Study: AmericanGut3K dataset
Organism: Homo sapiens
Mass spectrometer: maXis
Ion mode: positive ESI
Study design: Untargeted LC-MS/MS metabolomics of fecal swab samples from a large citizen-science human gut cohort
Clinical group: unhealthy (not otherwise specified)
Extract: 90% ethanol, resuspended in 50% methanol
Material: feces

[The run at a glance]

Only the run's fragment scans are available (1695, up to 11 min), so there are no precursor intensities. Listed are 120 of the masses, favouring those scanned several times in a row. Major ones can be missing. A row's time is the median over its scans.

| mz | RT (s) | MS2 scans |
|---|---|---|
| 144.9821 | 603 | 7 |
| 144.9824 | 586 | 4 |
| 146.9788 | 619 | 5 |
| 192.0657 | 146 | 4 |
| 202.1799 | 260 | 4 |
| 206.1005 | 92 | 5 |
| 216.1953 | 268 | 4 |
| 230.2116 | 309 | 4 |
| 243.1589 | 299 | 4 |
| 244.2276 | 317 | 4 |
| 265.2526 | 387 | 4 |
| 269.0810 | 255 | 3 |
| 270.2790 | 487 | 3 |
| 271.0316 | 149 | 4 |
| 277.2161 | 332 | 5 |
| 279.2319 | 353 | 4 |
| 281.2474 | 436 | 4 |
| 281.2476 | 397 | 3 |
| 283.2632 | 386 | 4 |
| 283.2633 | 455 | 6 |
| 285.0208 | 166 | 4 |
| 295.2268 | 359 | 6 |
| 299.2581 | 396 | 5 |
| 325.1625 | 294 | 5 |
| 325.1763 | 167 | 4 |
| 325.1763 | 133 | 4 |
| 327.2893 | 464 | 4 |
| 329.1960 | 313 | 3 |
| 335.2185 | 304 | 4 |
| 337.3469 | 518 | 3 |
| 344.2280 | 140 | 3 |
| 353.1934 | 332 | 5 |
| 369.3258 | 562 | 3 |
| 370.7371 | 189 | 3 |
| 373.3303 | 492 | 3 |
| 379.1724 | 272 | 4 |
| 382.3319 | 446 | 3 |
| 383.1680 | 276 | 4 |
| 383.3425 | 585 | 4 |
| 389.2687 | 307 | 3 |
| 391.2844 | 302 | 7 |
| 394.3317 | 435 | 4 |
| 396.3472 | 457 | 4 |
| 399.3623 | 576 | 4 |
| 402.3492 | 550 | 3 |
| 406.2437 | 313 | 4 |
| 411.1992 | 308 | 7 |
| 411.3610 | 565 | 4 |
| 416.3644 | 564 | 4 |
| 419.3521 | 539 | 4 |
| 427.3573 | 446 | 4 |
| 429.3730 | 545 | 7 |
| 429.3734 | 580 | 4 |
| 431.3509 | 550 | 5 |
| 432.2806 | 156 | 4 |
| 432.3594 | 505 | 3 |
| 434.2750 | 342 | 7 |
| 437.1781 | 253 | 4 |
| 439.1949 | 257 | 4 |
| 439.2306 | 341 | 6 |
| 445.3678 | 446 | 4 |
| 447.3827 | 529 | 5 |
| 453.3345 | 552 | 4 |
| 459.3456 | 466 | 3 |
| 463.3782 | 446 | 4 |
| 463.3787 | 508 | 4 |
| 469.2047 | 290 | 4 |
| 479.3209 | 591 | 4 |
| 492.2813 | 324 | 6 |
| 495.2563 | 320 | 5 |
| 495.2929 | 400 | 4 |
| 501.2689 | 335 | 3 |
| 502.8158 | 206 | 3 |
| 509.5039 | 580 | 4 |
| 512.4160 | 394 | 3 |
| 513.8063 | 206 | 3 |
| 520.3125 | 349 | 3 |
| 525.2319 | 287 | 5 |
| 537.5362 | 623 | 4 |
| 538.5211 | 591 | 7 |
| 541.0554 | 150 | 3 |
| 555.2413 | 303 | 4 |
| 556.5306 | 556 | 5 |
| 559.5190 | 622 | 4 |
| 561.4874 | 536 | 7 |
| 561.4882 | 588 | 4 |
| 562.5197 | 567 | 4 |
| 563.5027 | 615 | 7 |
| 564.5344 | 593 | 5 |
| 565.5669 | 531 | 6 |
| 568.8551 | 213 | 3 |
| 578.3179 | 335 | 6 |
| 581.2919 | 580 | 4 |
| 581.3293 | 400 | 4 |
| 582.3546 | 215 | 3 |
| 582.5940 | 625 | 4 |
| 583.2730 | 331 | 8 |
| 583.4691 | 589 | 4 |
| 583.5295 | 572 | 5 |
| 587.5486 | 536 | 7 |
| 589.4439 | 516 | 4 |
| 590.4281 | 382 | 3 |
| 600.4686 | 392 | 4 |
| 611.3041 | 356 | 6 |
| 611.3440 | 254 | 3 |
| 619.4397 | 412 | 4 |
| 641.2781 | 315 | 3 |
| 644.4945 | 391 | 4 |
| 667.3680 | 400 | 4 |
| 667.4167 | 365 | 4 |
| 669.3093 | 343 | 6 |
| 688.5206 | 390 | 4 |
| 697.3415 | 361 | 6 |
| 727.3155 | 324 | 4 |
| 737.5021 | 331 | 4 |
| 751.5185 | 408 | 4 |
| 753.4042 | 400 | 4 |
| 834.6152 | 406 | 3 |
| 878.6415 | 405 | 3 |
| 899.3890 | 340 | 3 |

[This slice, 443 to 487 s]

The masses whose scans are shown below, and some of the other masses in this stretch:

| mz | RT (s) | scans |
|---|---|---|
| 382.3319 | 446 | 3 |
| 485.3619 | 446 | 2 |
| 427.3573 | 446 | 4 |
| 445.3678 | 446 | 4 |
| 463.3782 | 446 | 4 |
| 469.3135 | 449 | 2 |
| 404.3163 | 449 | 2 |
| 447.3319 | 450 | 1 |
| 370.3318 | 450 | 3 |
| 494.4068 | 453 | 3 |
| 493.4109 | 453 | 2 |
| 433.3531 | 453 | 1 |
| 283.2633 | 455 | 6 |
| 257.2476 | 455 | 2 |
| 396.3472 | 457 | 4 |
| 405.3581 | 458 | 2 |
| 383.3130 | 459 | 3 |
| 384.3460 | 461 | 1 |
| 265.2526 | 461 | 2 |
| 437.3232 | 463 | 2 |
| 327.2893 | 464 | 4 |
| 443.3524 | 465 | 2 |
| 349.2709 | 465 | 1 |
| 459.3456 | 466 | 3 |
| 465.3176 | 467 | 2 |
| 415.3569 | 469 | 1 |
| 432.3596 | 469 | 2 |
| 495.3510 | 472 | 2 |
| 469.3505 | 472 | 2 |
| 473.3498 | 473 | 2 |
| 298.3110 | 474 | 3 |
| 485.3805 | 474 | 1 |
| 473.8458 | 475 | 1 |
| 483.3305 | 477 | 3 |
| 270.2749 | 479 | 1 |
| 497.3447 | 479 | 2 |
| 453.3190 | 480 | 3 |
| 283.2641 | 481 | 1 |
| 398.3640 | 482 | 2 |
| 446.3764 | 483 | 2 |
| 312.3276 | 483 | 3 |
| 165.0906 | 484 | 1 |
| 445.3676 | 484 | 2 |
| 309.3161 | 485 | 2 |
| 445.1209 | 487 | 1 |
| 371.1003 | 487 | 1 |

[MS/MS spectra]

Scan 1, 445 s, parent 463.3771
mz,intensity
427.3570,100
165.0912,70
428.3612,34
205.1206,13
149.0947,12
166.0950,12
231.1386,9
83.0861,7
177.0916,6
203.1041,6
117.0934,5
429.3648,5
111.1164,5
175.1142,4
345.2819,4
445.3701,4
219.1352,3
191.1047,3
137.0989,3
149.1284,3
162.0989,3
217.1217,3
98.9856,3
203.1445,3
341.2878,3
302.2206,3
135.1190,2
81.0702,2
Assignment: The ion is C29H51O4+. A better scan would help confirm this. Confidence 0.95.
Assigned peaks:
- 427.3570 C29H47O2+ (2 H2O lost)
- 231.1386 C15H19O2+
- 177.0916 C11H13O2+
- 165.0912 C10H13O2+
- 111.1164 C8H15+
- 83.0861 C6H11+

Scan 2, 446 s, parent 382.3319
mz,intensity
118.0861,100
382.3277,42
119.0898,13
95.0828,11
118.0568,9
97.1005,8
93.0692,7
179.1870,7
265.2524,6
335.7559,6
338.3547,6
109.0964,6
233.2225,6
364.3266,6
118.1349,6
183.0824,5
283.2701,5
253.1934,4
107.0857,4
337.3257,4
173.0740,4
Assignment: A weak lead: FA 18:1 amide of valine, C23H43NO3, [M+H]+. Confidence 0.50.
Assigned peaks:
- 382.3277 C23H44NO3+ (precursor)
- 265.2524 C18H33O+
- 118.0861 C5H12NO2+
- 107.0857 C8H11+
- 97.1005 C7H13+
- 93.0692 C7H9+

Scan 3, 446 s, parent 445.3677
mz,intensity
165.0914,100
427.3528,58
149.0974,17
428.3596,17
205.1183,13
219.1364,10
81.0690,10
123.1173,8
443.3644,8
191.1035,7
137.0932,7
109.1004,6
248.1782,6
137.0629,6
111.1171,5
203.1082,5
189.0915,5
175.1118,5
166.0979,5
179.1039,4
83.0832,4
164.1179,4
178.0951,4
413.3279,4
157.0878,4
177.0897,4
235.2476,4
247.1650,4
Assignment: The ion is C29H49O3+. A better scan would help confirm this.

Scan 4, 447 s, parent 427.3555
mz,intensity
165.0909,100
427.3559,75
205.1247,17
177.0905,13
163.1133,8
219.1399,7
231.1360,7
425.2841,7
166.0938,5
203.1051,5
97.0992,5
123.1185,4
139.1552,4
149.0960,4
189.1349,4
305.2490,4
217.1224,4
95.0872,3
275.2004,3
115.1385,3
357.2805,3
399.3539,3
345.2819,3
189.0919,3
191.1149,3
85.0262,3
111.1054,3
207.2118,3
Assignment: Likely formula C29H46O2 ([M+H]+, ion C29H47O2+). A better scan would help confirm this. Confidence 0.77.
Possible structures for C29H46O2 [M+H]+ (probability):
- CC(C)=CCCC(C)=CCCC(C)CCCC1(C)CCc2c(C)c(O)c(C)c(C)c2O1 0.25
- Cc1c(C)c2c(c(C)c1O)CCC(C)(CCCC(C)CC=CC(C)C=CCC(C)C)O2 0.11
- C=CC(C(C)CCC=C(C)CCCC(C)C)C1(C)CCc2c(C)c(O)c(C)c(C)c2O1 0.03
- something else 0.61
Assigned peaks:
- 427.3559 C29H47O2+ (precursor)
- 177.0905 C11H13O2+
- 165.0909 C10H13O2+
- 149.0960 C10H13O+

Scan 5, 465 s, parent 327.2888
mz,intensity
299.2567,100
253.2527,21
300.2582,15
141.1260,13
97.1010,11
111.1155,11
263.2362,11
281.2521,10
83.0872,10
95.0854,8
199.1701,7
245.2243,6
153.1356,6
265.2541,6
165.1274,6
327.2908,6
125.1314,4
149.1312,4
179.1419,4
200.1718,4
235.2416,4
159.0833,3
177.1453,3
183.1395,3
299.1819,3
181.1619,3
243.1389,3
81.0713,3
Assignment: The ion is C20H39O3+. A better scan would help confirm this.

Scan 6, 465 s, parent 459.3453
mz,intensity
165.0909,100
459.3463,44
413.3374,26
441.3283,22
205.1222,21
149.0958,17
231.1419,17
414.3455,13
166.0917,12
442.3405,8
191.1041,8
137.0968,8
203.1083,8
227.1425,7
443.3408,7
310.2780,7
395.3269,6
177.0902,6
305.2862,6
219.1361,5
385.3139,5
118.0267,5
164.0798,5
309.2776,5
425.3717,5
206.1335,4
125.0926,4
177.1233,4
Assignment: The ion is C29H47O4+. A better scan would help confirm this. Confidence 0.92.
Assigned peaks:
- 459.3463 C29H47O4+ (precursor)
- 227.1425 C16H19O+
- 205.1222 C13H17O2+
- 177.0902 C11H13O2+
- 165.0909 C10H13O2+
- 149.0958 C10H13O+
- 137.0968 C9H13O+

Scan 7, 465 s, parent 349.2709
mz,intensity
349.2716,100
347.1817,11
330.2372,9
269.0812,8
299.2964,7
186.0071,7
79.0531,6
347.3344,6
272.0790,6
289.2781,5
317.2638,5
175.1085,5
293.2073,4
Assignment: Ion formula probably C20H38NaO3+. This ion alone may not settle the call.

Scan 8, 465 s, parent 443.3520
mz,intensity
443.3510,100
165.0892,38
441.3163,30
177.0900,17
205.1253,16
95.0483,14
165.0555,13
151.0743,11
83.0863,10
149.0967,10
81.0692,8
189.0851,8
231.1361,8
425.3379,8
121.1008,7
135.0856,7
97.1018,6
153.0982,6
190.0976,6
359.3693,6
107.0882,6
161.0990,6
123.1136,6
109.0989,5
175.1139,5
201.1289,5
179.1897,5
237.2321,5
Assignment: Likely formula C29H46O3 ([M+H]+, ion C29H47O3+).

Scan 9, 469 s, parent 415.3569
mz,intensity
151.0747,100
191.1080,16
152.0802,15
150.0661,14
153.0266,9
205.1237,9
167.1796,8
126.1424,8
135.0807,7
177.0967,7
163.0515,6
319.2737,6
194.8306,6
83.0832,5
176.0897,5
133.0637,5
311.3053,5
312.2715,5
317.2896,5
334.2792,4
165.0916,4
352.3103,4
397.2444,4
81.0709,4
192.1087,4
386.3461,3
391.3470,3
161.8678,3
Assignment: Likely formula C28H46O2 ([M+H]+, ion C28H47O2+). Confidence 0.75. Likely class: Prenol lipids.
Possible structures for C28H46O2 [M+H]+ (probability):
- CC(C)=CCCC(C)CCCC(C)CCCC1(C)CCc2cc(O)c(C)c(C)c2O1 0.14
- CC(C)=CCCC(C)CCCC(C)CCC1(C)CCc2c(C)c(O)c(C)c(C)c2O1 0.12
- CC(=CCCC(C)CCCC1(C)CCc2cc(O)c(C)c(C)c2O1)CCCC(C)C 0.09
- CC(C)=CCCC(C)CCCC(C)CCCC1(C)CCc2c(C)c(O)cc(C)c2O1 0.06
- CC(=CCCC1(C)CCc2cc(O)c(C)c(C)c2O1)CCCC(C)CCCC(C)C 0.06
- something else 0.53
Assigned peaks:
- 167.1796 C12H23+
- 165.0916 C10H13O2+
- 151.0747 C9H11O2+
- 135.0807 C9H11O+

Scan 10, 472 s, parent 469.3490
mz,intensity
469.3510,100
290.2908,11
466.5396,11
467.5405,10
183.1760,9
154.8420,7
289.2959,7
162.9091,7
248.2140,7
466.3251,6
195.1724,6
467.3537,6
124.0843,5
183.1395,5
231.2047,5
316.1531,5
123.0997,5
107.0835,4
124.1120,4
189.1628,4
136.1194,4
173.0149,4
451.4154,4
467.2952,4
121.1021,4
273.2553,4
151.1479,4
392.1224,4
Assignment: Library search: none. Formula: undetermined. By mass alone: 151.1479 C11H19+, 124.1120 C8H14N+.

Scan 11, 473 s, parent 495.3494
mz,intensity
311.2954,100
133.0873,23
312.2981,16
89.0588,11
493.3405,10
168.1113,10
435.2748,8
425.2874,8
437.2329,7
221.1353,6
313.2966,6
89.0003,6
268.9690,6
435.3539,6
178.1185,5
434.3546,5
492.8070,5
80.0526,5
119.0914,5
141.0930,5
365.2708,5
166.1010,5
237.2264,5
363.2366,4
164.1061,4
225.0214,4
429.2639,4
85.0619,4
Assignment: Ion formula probably C29H51O4S+. Confidence 0.59.
Assigned peaks:
- 425.2874 C28H41OS+
- 363.2366 C22H35O2S+
- 311.2954 C20H39O2+
- 221.1353 C14H21S+

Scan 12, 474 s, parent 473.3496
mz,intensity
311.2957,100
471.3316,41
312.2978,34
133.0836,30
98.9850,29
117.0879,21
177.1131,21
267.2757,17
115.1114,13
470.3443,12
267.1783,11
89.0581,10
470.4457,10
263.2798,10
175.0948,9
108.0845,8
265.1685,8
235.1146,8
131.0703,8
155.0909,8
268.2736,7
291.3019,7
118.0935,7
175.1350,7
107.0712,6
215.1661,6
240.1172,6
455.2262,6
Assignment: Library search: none. Formula: undetermined. By mass alone: 131.0703 C6H11O3+, 115.1114 C7H15O+.

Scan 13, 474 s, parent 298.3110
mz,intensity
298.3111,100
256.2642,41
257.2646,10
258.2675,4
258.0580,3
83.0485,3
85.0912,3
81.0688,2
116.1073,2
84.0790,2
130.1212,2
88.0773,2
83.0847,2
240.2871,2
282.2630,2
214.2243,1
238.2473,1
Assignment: Likely formula C19H39NO ([M+H]+, ion C19H40NO+). A better scan would help confirm this. Confidence 0.78.
Assigned peaks:
- 298.3111 C19H40NO+ (precursor)
- 256.2642 C16H34NO+ (C3H6 lost)
- 116.1073 C6H14NO+
- 83.0847 C6H11+
- 83.0485 C5H7O+

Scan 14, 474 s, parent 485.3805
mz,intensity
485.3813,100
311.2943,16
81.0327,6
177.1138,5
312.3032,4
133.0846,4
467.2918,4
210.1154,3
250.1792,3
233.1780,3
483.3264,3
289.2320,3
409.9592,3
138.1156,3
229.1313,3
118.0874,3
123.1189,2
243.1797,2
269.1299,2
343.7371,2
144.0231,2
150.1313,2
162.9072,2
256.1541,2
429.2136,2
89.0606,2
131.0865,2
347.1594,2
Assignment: The ion is C26H54NaO6+. This ion alone may not settle the call.

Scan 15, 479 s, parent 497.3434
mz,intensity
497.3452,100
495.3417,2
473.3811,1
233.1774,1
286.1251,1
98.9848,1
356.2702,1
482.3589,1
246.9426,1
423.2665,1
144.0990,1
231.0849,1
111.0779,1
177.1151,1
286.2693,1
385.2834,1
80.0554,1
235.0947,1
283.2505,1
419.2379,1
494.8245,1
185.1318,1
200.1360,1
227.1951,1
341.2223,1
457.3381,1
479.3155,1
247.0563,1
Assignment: Ion formula probably C26H50NaO7+. This ion alone may not settle the call.

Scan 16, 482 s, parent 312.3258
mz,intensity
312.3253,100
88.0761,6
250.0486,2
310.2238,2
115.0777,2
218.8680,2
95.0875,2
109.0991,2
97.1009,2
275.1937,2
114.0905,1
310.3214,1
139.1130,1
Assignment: Ion formula probably C20H42NO+.

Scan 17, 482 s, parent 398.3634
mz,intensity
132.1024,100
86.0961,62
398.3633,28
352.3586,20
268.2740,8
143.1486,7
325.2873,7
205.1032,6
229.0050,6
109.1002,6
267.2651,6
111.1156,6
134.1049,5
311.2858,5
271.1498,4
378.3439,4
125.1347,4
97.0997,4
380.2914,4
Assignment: Tentatively 4-methyl-2-(octadecanoylamino)pentanoic acid, CCCCCCCCCCCCCCCCCC(=O)NC(CC(C)C)C(=O)O or a related isomer (C24H47NO3, [M+H]+). A better scan would help confirm this. Confidence 0.51.
Possible structures for C24H47NO3 [M+H]+ (probability):
- 4-methyl-2-(octadecanoylamino)pentanoic acid, CCCCCCCCCCCCCCCCCC(=O)NC(CC(C)C)C(=O)O 0.18
- something else 0.82
Assigned peaks:
- 398.3633 C24H48NO3+ (precursor)
- 352.3586 C23H46NO+ (CH2O2 lost)
- 132.1024 C6H14NO2+
- 86.0961 C5H12N+

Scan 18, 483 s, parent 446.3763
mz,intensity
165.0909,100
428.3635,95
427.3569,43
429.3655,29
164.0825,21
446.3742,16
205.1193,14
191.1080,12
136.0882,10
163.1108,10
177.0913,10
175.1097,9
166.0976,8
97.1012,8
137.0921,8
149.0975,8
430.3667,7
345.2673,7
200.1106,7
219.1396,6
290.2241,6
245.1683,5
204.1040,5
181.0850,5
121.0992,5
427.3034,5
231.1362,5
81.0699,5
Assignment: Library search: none. Formula: undetermined. By mass alone: 166.0976 C8H12N3O+, 97.1012 C7H13+.

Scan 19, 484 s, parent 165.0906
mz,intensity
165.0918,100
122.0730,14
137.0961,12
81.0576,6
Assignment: Likely formula C10H12O2 ([M+H]+, ion C10H13O2+). Confidence 0.83.
Possible structures for C10H12O2 [M+H]+ (probability):
- 4-Methoxy-2,5-dimethylbenzaldehyde, COc1cc(C)c(C=O)cc1C 0.14
- 3-methoxy-4,5-dimethylbenzaldehyde, COc1cc(C=O)cc(C)c1C 0.06
- 2-(3-methoxy-2-methylphenyl)acetaldehyde, COc1cccc(CC=O)c1C 0.06
- something else 0.74
Assigned peaks:
- 165.0918 C10H13O2+ (precursor)
- 137.0961 C9H13O+ (CO lost)
- 122.0730 C8H10O+•

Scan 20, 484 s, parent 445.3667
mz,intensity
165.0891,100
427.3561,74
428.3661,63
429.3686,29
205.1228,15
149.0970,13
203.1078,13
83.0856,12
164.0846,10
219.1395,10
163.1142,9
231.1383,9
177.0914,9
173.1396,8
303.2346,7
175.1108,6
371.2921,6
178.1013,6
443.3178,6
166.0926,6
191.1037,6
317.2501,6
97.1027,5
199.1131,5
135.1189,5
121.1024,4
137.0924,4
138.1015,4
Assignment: The ion is C29H49O3+. A better scan would help confirm this. Confidence 0.94.
Assigned peaks:
- 428.3661 C29H48O2+•
- 427.3561 C29H47O2+ (H2O lost)
- 231.1383 C15H19O2+
- 205.1228 C13H17O2+
- 177.0914 C11H13O2+
- 149.0970 C10H13O+
- 83.0856 C6H11+

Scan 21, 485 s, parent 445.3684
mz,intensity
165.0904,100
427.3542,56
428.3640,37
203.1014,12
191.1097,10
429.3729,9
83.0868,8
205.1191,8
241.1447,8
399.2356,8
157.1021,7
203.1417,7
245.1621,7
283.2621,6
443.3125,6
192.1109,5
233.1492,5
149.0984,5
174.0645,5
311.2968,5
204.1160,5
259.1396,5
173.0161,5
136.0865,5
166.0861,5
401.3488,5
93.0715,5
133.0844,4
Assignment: The ion is C29H49O3+. A better scan would help confirm this. Confidence 0.94.
Assigned peaks:
- 428.3640 C29H48O2+•
- 165.0904 C10H13O2+
- 157.1021 C12H13+

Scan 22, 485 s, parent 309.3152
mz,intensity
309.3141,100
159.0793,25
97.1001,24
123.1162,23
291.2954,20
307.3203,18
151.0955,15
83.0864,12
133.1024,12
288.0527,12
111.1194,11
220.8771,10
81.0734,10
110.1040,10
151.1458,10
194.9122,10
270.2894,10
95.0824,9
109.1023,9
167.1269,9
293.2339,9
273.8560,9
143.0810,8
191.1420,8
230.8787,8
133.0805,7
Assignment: Ion formula probably C21H41O+. A better scan would help confirm this.

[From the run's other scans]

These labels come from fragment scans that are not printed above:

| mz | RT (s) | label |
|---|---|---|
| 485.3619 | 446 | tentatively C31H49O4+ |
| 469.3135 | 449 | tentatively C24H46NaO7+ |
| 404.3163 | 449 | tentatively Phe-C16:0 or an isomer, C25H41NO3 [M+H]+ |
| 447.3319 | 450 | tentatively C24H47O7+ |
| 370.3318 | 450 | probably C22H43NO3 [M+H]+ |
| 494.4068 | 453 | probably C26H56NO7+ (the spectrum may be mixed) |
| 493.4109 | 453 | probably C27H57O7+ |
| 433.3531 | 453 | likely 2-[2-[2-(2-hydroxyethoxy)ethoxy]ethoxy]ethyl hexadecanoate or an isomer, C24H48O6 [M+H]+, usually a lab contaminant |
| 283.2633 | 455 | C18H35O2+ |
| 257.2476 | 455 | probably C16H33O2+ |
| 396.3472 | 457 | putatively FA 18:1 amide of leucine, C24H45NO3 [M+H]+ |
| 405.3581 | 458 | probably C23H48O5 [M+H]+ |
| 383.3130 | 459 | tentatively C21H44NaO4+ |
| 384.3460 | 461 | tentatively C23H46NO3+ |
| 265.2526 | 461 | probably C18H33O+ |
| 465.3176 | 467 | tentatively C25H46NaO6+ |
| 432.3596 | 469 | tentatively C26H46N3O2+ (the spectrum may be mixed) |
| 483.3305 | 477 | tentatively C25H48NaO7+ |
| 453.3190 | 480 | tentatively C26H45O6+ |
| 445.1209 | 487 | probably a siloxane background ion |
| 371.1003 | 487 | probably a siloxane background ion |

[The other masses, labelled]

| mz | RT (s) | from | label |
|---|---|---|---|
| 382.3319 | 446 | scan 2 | tentatively FA 18:1 amide of valine, C23H43NO3 [M+H]+ |
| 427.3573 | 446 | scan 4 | probably C29H46O2 [M+H]+ |
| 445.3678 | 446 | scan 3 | probably C29H49O3+ |
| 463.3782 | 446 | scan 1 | probably C29H51O4+ |
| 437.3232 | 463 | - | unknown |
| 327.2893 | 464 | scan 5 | probably C20H39O3+ |
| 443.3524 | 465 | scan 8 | probably C29H46O3 [M+H]+ |
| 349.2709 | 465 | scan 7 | tentatively C20H38NaO3+ |
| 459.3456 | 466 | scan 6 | probably C29H47O4+ |
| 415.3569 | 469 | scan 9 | probably C28H46O2 [M+H]+ |
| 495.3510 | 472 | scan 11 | tentatively C29H51O4S+ |
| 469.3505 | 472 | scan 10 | unknown |
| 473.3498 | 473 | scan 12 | unknown |
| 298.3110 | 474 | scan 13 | probably C19H39NO [M+H]+ |
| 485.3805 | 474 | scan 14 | probably C26H54NaO6+ |
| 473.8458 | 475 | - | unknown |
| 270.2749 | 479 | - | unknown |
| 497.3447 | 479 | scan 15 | tentatively C26H50NaO7+ |
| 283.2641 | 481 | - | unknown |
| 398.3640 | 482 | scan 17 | tentatively 4-methyl-2-(octadecanoylamino)pentanoic acid or an isomer, C24H47NO3 [M+H]+ |
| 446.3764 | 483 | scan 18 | unknown |
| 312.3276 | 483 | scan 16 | tentatively C20H42NO+ |
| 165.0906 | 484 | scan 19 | probably C10H12O2 [M+H]+ |
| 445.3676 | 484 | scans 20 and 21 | probably C29H49O3+ |
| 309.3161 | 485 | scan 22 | tentatively C21H41O+ |